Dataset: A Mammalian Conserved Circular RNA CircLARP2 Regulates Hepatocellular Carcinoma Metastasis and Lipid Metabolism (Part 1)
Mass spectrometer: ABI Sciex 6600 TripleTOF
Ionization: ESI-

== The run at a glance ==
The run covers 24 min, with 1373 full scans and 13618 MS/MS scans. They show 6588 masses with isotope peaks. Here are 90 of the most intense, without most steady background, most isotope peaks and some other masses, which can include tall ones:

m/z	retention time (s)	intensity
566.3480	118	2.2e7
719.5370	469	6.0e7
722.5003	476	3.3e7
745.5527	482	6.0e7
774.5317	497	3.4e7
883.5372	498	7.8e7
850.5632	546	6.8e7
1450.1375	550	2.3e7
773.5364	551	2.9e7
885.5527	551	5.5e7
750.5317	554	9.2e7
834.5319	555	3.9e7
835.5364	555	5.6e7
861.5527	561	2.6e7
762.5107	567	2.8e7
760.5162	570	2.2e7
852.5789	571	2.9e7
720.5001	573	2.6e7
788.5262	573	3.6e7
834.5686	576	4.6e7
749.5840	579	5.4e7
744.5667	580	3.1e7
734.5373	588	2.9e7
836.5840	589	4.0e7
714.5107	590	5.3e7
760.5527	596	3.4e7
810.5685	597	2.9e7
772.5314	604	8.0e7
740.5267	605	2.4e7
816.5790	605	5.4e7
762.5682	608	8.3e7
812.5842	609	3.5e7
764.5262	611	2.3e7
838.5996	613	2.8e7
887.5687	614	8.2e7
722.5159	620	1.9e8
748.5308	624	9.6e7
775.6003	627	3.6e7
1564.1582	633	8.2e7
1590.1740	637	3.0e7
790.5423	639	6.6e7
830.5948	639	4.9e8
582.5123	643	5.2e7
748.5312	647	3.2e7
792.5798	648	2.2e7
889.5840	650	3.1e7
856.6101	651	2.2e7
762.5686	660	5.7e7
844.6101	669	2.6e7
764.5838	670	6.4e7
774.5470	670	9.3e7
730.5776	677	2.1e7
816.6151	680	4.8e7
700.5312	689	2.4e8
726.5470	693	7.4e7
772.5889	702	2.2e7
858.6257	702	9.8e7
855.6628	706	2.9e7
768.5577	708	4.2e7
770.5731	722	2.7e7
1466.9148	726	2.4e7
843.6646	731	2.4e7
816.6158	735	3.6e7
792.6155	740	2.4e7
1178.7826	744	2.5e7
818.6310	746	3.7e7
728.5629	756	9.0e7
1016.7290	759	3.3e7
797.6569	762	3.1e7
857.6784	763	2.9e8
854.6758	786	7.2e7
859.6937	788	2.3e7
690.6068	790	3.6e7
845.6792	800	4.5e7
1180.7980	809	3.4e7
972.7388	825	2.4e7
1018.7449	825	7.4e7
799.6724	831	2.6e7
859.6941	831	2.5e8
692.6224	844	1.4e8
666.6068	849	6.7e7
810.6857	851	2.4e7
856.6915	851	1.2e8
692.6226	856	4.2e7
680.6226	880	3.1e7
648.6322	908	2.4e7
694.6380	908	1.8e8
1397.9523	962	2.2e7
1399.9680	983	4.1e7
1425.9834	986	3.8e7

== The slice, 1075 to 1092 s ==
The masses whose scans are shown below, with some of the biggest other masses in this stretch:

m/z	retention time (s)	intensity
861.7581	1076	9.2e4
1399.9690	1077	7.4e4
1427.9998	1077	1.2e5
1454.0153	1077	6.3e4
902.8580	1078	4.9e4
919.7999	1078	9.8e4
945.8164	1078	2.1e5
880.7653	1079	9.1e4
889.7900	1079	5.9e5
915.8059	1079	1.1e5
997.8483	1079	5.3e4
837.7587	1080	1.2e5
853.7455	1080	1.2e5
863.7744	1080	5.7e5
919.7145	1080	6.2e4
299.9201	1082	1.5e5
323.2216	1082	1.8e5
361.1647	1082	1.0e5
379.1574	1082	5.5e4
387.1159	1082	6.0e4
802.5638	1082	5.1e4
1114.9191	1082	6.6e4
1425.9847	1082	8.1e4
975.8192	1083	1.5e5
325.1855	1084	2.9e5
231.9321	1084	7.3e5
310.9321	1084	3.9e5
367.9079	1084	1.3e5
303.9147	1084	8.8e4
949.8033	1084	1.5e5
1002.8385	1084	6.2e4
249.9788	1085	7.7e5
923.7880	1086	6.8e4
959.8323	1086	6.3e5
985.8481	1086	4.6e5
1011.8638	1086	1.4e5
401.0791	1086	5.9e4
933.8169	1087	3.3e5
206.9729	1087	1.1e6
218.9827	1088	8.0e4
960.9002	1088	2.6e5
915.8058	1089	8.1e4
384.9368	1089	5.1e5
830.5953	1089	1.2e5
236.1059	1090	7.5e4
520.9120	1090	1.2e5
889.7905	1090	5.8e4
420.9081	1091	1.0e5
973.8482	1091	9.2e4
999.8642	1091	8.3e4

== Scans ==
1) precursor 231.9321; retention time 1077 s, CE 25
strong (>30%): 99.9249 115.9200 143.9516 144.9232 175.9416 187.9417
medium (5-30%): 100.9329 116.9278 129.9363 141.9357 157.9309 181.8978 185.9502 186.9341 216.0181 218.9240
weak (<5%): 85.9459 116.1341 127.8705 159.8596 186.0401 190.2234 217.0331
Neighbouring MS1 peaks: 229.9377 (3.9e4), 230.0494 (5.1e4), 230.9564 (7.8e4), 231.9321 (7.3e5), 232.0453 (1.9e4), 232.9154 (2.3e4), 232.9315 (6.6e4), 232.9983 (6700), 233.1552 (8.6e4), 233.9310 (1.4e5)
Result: Likely inorganic or metal-containing ion.

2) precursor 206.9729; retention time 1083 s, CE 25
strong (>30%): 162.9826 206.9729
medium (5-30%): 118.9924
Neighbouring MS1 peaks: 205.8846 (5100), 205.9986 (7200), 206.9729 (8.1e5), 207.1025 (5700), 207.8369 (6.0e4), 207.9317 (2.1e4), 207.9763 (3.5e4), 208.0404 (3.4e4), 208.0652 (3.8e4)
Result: Likely inorganic or metal-containing ion.

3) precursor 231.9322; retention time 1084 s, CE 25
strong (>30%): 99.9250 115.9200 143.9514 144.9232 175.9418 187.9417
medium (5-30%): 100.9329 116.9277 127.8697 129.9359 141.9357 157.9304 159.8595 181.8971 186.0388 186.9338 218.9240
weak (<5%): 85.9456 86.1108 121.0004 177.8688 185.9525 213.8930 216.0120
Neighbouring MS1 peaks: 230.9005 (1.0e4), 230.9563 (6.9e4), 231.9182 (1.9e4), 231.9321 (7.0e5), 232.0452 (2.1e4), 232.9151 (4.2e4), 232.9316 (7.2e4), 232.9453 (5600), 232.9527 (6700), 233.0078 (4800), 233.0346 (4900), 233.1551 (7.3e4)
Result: Likely inorganic or metal-containing ion.

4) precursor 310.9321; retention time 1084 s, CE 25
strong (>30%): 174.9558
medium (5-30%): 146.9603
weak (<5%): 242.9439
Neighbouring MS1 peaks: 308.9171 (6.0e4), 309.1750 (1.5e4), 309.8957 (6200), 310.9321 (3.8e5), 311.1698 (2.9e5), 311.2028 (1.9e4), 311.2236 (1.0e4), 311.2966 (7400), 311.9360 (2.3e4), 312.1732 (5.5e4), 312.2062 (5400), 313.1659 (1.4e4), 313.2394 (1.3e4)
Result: Likely inorganic or metal-containing ion.

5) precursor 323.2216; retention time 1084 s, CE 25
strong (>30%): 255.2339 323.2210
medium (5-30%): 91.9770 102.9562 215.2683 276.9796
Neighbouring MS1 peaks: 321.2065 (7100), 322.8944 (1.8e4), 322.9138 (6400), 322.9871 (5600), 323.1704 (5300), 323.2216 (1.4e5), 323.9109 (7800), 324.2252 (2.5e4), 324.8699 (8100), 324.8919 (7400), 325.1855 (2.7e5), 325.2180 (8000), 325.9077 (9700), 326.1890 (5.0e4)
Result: Best ion formula, uncertain: C17H32NaO4-. Another ion of the same compound would help confirm this.
Peak assignments:
  255.2339 = C16H31O2- (loss of CHNaO2)
  323.2210 = C17H32NaO4- (precursor)

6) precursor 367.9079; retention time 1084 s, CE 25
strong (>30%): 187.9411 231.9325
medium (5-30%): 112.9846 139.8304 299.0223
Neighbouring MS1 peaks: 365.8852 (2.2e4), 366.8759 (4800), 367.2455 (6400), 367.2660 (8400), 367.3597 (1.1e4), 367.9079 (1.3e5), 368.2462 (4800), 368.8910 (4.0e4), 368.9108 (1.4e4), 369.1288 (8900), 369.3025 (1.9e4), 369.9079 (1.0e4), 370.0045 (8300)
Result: Likely inorganic or metal-containing ion.

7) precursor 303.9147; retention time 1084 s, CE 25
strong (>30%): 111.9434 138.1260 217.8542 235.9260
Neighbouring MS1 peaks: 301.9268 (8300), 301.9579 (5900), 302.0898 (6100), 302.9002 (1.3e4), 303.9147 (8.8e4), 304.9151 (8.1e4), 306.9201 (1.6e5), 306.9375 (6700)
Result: Likely inorganic or metal-containing ion.

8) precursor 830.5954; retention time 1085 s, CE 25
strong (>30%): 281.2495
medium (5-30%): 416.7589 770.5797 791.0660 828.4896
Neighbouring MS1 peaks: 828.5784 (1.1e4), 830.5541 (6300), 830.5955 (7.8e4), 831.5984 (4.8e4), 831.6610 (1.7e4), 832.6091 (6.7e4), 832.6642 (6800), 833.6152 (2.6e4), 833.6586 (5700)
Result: Likely the lipid PC 36:2 (C44H84NO8P, [M+HCOO]-).
Peak assignments:
  281.2495 = C18H33O2-

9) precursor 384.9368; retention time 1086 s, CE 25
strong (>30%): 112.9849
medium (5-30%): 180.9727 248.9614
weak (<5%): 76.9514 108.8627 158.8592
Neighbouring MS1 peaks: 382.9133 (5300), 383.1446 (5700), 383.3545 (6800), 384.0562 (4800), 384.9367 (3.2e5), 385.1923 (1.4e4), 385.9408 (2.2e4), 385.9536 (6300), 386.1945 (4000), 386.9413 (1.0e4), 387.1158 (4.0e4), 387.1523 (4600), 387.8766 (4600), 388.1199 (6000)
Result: Probably not a sample metabolite as such: salt cluster ion, C6O6F9Na2-.

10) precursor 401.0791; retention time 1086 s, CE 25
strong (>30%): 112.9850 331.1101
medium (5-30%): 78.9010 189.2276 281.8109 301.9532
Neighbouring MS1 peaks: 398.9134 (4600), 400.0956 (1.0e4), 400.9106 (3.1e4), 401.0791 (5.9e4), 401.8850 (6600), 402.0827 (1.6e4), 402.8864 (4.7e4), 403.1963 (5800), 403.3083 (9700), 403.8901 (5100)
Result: Likely inorganic or metal-containing ion.

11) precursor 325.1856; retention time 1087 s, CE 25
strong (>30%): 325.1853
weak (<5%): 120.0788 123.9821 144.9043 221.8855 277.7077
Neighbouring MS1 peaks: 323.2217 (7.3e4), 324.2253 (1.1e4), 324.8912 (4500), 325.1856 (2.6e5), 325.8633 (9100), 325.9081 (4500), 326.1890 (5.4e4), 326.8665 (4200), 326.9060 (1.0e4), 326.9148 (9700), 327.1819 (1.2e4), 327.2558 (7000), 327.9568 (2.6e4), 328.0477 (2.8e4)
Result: Best ion formula, uncertain: C18H29O3S-.

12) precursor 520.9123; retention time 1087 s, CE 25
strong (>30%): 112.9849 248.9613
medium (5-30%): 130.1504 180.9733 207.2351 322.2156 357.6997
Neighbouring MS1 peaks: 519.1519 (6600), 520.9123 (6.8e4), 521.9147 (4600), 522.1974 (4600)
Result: Likely inorganic or metal-containing ion.

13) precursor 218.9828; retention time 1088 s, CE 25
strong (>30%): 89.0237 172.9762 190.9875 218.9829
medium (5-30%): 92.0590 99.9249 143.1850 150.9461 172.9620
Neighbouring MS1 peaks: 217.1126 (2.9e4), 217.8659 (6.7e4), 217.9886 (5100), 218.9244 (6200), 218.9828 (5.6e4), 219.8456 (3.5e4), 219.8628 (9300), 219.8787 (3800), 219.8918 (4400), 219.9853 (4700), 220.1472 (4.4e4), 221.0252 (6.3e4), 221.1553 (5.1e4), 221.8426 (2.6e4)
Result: Likely inorganic or metal-containing ion.

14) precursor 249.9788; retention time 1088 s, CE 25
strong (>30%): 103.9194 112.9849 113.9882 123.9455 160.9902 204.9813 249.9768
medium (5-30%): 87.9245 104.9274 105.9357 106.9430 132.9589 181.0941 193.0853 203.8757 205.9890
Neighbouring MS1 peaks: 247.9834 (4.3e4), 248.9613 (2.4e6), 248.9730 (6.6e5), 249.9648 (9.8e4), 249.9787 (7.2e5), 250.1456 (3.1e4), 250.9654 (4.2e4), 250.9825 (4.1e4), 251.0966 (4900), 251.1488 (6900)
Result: Likely inorganic or metal-containing ion.

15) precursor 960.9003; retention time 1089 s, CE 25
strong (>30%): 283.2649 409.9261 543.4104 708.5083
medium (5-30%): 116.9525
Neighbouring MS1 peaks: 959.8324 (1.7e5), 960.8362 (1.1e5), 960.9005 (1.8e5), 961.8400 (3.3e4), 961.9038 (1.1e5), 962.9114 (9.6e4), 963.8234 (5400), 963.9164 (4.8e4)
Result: Best ion formula, uncertain: C61H118NO6-. A better scan would help confirm this. Some main peaks are unassigned, so the spectrum may be mixed.

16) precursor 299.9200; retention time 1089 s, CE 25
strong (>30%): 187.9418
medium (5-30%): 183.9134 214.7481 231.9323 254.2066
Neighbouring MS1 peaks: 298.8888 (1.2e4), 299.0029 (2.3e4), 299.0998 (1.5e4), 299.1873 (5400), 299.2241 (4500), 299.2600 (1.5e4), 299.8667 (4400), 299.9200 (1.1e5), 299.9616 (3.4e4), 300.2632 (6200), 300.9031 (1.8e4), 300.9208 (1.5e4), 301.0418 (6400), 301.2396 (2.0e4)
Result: Likely inorganic or metal-containing ion.

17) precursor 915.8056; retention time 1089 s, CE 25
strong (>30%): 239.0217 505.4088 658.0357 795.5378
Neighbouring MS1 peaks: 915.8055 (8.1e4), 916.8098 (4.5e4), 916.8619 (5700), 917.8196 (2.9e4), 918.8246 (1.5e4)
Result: Best ion formula, uncertain: C58H107O7-. A better scan would help confirm this.

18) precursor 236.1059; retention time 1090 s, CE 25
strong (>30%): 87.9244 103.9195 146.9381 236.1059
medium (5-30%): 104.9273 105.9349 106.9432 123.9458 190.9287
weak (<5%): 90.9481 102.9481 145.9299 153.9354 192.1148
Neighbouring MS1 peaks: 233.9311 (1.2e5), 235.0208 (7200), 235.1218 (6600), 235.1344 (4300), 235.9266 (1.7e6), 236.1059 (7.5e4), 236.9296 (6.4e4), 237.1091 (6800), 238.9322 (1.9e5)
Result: Likely inorganic or metal-containing ion. The spectrum may be mixed.

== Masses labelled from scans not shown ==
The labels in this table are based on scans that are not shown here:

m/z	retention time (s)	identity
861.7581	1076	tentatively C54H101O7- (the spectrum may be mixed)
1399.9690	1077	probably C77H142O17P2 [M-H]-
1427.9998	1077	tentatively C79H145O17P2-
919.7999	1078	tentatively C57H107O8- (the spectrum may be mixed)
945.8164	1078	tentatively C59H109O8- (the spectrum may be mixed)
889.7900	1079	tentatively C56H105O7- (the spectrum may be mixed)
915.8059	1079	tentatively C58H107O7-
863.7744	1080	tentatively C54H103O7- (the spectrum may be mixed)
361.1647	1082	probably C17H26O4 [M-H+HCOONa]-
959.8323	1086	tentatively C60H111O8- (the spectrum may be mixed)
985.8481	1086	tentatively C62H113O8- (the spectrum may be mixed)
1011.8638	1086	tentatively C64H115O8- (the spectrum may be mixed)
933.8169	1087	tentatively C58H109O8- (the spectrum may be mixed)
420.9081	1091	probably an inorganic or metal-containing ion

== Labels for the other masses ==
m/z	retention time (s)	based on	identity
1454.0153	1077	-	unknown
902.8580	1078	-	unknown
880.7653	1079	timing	probably [M+NO3]- of the molecule that gives 863.7744 (tentatively C53H102O5)
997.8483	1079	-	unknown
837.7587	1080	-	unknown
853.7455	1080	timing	probably [M+Cl]- of the molecule that gives 863.7744 (tentatively C53H102O5)
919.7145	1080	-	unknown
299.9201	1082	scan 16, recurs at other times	probably an inorganic or metal-containing ion (perhaps background, or a peak's tail)
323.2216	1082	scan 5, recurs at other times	tentatively C17H32NaO4- (perhaps background, or a peak's tail)
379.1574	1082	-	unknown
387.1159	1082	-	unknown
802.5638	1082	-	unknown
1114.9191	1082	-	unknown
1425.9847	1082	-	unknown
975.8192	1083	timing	probably [M+Cl]- of the molecule that gives 985.8481 (tentatively C61H112O6)
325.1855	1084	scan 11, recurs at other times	tentatively C18H29O3S- (perhaps background, or a peak's tail)
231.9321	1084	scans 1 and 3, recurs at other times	probably an inorganic or metal-containing ion (perhaps background, or a peak's tail)
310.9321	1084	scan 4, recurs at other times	probably an inorganic or metal-containing ion (perhaps background, or a peak's tail)
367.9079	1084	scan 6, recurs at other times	probably an inorganic or metal-containing ion (perhaps background, or a peak's tail)
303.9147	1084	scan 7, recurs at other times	probably an inorganic or metal-containing ion (perhaps background, or a peak's tail)
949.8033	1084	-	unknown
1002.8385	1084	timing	probably [M+NO3]- of the molecule that gives 985.8481 (tentatively C61H112O6)
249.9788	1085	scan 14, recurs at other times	probably an inorganic or metal-containing ion (perhaps background, or a peak's tail)
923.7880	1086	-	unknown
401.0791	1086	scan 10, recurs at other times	probably an inorganic or metal-containing ion (perhaps background, or a peak's tail)
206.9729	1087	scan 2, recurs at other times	probably an inorganic or metal-containing ion (perhaps background, or a peak's tail)
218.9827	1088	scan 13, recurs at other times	probably an inorganic or metal-containing ion (perhaps background, or a peak's tail)
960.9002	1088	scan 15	tentatively C61H118NO6- (the spectrum may be mixed)
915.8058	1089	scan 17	tentatively C58H107O7-
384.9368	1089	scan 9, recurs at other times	probably a salt cluster ion (perhaps background, or a peak's tail)
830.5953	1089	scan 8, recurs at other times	likely PC 36:2, C44H84NO8P [M+HCOO]- (perhaps background, or a peak's tail)
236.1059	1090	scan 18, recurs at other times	probably an inorganic or metal-containing ion (perhaps background, or a peak's tail)
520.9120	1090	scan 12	probably an inorganic or metal-containing ion
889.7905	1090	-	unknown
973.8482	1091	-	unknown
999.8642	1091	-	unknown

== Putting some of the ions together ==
- At 1080 s, 3 masses probably come from one molecule, C53H102O5: 863.7744 [M+HCOO]-, 853.7455 [M+Cl]- and 880.7653 [M+NO3]-.
- At 1086 s, 3 masses probably come from one molecule, C61H112O6: 985.8481 [M+HCOO]-, 975.8192 [M+Cl]- and 1002.8385 [M+NO3]-.